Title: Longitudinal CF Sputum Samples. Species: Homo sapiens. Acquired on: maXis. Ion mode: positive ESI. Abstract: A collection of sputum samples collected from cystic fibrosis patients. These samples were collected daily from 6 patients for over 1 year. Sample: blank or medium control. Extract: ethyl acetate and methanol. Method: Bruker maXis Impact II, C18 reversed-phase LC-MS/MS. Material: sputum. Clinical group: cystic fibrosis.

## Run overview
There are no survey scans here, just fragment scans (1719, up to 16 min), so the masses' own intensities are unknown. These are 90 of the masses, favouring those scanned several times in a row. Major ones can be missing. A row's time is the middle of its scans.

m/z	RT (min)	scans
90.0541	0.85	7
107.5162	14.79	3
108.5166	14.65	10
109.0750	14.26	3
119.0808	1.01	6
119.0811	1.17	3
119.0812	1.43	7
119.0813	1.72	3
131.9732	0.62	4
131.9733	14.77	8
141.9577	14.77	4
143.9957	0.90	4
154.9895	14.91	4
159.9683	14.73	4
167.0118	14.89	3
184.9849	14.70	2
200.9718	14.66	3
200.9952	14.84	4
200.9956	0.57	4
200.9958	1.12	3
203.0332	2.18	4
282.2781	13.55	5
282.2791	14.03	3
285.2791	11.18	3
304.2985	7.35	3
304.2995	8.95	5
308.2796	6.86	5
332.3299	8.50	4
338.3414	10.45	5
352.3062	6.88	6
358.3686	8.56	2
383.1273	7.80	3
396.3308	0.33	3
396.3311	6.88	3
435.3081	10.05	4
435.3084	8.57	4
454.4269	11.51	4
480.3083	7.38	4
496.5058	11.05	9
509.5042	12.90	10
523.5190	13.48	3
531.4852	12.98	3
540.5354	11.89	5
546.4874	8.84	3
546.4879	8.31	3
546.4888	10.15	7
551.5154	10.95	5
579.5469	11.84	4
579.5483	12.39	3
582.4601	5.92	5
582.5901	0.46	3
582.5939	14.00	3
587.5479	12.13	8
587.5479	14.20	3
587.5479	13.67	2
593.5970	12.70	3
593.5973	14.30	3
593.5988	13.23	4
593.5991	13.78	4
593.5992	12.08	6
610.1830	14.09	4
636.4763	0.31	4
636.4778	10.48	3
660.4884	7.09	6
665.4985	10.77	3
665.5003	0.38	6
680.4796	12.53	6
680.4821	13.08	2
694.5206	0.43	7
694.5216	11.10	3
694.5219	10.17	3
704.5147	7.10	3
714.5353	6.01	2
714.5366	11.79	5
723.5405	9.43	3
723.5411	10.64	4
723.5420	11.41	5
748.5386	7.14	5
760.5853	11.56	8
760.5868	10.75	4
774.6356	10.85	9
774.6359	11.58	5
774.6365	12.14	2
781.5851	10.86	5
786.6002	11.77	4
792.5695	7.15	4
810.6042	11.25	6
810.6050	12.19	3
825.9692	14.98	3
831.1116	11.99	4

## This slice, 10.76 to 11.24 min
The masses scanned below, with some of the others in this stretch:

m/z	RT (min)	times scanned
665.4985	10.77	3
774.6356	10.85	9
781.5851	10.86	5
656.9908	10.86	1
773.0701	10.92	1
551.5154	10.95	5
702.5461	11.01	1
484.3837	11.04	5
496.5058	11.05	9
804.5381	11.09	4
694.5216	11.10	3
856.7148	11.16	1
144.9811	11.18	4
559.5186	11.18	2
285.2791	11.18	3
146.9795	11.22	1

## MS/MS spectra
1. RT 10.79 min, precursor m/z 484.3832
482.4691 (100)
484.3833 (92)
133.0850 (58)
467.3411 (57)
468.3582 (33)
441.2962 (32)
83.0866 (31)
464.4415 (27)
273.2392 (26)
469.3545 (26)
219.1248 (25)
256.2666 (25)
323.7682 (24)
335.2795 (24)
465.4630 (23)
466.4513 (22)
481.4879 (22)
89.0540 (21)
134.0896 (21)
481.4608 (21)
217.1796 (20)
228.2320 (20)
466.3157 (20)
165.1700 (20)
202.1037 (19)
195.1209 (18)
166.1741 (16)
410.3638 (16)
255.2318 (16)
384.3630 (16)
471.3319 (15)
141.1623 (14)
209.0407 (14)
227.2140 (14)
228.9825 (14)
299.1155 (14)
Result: Low-mass fragments fit 141.1623 C10H21+, 83.0866 C6H11+.

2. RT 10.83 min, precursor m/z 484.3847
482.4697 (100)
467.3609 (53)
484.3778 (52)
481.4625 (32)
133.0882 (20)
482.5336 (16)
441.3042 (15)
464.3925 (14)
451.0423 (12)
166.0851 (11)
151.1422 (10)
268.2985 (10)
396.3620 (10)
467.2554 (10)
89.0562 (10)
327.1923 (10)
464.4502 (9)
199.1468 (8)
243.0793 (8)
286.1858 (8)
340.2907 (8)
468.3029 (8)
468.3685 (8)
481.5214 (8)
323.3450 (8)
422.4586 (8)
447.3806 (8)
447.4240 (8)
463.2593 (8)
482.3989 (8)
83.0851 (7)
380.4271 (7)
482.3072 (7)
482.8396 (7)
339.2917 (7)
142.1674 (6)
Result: Precursor loses NH3 to 467.3609. Low-mass fragments fit 83.0851 C6H11+.

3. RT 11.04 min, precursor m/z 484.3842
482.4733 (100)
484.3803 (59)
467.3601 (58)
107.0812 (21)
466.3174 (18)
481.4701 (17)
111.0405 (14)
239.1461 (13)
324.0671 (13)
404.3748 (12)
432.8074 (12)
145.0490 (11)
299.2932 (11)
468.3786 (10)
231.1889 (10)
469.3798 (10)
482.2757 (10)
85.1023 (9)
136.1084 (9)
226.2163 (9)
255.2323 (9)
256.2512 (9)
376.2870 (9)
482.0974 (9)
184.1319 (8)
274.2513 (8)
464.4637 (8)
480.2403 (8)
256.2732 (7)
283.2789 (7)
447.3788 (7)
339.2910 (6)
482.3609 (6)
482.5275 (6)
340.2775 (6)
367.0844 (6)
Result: Precursor loses NH3 to 467.3601. Low-mass fragments fit 85.1023 C6H13+.

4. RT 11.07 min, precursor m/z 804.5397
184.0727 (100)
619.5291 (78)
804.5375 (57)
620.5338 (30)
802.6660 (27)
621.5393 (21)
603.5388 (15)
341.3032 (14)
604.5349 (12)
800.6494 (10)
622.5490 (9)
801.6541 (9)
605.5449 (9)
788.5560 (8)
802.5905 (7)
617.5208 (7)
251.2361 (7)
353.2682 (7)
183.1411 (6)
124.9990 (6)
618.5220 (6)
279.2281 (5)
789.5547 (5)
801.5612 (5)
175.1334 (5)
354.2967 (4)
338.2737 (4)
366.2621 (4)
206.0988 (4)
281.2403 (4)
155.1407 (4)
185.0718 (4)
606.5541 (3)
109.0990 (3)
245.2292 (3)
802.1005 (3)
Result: Likely the lipid PS 36:2;O (C42H78NO11P, [M+H]+).
Peak assignments: 804.5375 C42H79NO11P+ precursor | 619.5291 C39H71O5+ | 618.5220 C35H73NO5P+ | 354.2967 C21H40NO3+ | 353.2682 C21H37O4+ | 341.3032 C21H41O3+ | 251.2361 C17H31O+ | 184.0727 C5H15NO4P+ | 175.1334 C9H19O3+ | 124.9990 C2H6O4P+

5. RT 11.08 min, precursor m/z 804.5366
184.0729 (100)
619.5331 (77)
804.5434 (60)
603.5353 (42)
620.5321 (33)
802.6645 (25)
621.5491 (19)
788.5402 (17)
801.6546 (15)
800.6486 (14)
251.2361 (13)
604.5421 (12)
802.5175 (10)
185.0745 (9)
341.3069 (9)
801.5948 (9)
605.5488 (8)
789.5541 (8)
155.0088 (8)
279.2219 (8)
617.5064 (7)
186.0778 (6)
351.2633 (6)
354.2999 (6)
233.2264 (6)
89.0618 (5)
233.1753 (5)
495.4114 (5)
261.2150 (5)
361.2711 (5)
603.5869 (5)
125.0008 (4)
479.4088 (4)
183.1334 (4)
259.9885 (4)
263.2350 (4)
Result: Likely the lipid PS 36:2;O (C42H78NO11P, [M+H]+).
Peak assignments: 804.5434 C42H79NO11P+ precursor | 621.5491 C39H73O5+ | 620.5321 C35H75NO5P+ | 619.5331 C39H71O5+ | 617.5064 C39H70O3P+ | 605.5488 C39H73O4+ | 604.5421 C35H75NO4P+ | 603.5353 C39H71O4+ | 495.4114 C27H60O5P+ | 479.4088 C30H55O4+ | 361.2711 C23H37O3+ | 354.2999 C21H40NO3+ | 351.2633 C18H40O4P+ | 263.2350 C18H31O+ | 251.2361 C17H31O+ | 233.2264 C17H29+ | 233.1753 C12H25O4+ | 184.0729 C5H15NO4P+ | 155.0088 C3H8O5P+ | 125.0008 C2H6O4P+

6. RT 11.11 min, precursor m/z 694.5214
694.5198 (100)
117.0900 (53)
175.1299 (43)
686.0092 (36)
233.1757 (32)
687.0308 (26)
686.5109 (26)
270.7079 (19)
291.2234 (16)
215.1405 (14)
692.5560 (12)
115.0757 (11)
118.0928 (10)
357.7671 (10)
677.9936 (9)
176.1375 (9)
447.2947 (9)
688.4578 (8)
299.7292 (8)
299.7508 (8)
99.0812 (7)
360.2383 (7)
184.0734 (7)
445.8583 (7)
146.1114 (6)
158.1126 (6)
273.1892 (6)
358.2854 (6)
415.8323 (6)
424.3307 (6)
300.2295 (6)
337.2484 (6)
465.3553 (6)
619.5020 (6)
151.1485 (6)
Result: Low-mass fragments fit 151.1485 C11H19+, 99.0812 C6H11O+.

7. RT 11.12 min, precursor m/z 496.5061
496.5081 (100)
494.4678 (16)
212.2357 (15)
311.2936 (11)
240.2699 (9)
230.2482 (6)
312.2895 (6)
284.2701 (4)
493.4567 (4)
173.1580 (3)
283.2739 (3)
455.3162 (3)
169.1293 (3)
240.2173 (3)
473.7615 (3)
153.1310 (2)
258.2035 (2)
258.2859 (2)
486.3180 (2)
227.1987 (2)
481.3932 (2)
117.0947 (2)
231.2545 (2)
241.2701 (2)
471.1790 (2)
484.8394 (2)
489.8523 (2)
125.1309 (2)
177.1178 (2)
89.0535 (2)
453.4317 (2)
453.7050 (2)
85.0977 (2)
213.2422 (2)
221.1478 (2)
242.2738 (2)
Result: Low-mass fragments fit 125.1309 C9H17+.

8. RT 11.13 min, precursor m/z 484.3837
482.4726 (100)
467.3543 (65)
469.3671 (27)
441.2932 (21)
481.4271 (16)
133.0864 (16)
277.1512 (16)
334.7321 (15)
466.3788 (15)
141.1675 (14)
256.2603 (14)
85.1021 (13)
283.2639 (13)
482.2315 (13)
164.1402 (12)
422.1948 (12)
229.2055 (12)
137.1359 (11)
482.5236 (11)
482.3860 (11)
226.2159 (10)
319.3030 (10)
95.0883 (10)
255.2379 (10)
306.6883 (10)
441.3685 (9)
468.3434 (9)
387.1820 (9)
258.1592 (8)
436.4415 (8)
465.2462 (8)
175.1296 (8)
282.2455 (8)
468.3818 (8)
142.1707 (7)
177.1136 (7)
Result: Precursor loses NH3 to 467.3543. Low-mass fragments fit 85.1021 C6H13+.

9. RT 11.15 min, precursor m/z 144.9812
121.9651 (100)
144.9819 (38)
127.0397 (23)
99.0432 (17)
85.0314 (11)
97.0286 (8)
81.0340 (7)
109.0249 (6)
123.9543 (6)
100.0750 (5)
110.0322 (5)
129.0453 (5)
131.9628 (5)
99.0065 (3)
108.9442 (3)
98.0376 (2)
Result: Reads as inorganic or metal-containing ion. A better scan would help confirm this.

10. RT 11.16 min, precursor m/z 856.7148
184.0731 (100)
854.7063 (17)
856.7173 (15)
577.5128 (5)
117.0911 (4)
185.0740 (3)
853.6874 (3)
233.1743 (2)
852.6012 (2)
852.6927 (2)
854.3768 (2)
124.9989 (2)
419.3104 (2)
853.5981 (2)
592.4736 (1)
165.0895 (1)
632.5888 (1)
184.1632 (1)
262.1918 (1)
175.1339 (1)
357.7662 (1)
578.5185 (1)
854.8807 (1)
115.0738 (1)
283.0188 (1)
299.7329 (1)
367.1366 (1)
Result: ether phosphatidylcholine; PC O-42:2; C50H98NO7P; [M+H]+. Only the total of carbons and double bonds is known.
Peak assignments: 856.7173 C50H99NO7P+ precursor | 184.0731 C5H15NO4P+

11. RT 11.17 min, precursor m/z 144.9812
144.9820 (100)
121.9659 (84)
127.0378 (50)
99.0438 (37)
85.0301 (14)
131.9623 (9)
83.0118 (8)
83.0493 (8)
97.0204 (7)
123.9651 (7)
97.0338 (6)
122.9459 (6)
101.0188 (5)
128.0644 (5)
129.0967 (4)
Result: Reads as inorganic or metal-containing ion.

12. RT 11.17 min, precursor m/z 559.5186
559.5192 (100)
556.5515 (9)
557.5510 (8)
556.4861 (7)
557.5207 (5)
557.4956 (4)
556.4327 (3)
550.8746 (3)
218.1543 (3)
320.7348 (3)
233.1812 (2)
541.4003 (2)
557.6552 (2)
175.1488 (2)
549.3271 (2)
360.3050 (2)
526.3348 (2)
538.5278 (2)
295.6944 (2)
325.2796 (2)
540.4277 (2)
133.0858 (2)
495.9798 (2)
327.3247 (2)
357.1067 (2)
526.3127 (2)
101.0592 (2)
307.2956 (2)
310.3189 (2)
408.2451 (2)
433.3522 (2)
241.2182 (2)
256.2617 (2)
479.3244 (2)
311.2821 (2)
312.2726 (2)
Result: The ion is C34H68N2NaO2+. Another ion of the same compound would help confirm this.

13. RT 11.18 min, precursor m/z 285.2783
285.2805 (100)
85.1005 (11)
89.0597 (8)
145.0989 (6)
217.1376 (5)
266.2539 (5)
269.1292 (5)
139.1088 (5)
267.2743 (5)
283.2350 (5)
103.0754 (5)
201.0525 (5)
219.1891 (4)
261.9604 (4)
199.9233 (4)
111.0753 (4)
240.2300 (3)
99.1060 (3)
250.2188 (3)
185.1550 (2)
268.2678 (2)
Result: Ion C18H37O2+, likely [M+H]+ of C18H36O2; structure open.

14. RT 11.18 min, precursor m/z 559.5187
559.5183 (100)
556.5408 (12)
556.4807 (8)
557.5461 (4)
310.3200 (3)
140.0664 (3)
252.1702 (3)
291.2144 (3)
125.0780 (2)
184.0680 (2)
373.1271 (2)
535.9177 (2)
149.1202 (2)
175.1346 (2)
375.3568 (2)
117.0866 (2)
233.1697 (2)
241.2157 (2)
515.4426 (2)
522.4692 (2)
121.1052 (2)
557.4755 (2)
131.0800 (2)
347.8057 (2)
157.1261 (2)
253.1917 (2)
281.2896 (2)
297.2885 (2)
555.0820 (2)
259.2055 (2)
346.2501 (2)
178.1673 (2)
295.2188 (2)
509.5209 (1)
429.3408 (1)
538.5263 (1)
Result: The ion is C34H68N2NaO2+. Another ion of the same compound would help confirm this.

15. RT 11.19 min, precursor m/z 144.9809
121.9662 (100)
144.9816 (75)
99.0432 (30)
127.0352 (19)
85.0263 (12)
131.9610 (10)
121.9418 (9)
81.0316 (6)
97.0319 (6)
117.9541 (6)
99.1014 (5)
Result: Reads as inorganic or metal-containing ion.

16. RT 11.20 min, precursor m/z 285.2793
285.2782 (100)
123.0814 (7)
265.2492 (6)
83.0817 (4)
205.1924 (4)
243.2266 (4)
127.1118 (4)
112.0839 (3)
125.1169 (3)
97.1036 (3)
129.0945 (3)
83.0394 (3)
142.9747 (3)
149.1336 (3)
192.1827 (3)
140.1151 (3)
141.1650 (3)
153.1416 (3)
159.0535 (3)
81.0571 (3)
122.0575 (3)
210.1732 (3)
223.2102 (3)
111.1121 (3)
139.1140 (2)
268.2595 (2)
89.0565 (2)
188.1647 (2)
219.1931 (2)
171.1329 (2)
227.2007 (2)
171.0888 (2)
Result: Tentative composition C18H37O2+.

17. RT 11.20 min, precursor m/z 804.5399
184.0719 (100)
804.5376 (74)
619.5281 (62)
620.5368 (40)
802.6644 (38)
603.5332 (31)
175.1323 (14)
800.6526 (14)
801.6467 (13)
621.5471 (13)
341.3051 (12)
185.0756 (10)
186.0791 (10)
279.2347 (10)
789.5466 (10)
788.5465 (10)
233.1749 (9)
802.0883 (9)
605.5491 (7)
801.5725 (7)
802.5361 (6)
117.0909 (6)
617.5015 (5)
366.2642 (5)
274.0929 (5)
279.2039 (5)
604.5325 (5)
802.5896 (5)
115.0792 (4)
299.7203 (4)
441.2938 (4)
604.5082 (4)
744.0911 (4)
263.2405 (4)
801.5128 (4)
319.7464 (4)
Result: Likely the lipid PS 36:2;O (C42H78NO11P, [M+H]+).
Peak assignments: 804.5376 C42H79NO11P+ precursor | 621.5471 C39H73O5+ | 620.5368 C35H75NO5P+ | 619.5281 C39H71O5+ | 605.5491 C39H73O4+ | 603.5332 C39H71O4+ | 366.2642 C21H36NO4+ | 341.3051 C21H41O3+ | 274.0929 C11H16NO7+ | 233.1749 C12H25O4+ | 184.0719 C5H15NO4P+ | 175.1323 C9H19O3+ | 117.0909 C6H13O2+

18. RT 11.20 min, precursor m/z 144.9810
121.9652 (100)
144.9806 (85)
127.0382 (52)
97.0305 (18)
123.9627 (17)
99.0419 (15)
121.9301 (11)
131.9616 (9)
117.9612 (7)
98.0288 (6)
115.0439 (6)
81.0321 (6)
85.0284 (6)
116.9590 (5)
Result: Reads as inorganic or metal-containing ion. A better scan would help confirm this.

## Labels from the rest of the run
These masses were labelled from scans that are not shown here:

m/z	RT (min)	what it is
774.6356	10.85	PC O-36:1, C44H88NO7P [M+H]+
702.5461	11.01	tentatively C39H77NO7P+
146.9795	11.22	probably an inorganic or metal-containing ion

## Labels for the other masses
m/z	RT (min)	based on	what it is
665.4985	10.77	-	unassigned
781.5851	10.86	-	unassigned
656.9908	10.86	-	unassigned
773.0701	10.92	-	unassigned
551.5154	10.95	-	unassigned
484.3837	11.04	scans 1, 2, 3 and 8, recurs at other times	unassigned (perhaps background, or a peak's tail)
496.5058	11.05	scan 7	unassigned
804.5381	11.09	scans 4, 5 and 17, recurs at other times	likely PS 36:2;O, C42H78NO11P [M+H]+ (perhaps background, or a peak's tail)
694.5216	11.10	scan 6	unassigned
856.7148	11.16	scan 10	PC O-42:2, C50H98NO7P [M+H]+
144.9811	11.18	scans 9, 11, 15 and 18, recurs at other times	probably an inorganic or metal-containing ion (perhaps background, or a peak's tail)
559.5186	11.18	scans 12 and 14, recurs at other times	probably C34H68N2NaO2+ (perhaps background, or a peak's tail)
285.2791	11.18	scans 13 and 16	probably C18H36O2 [M+H]+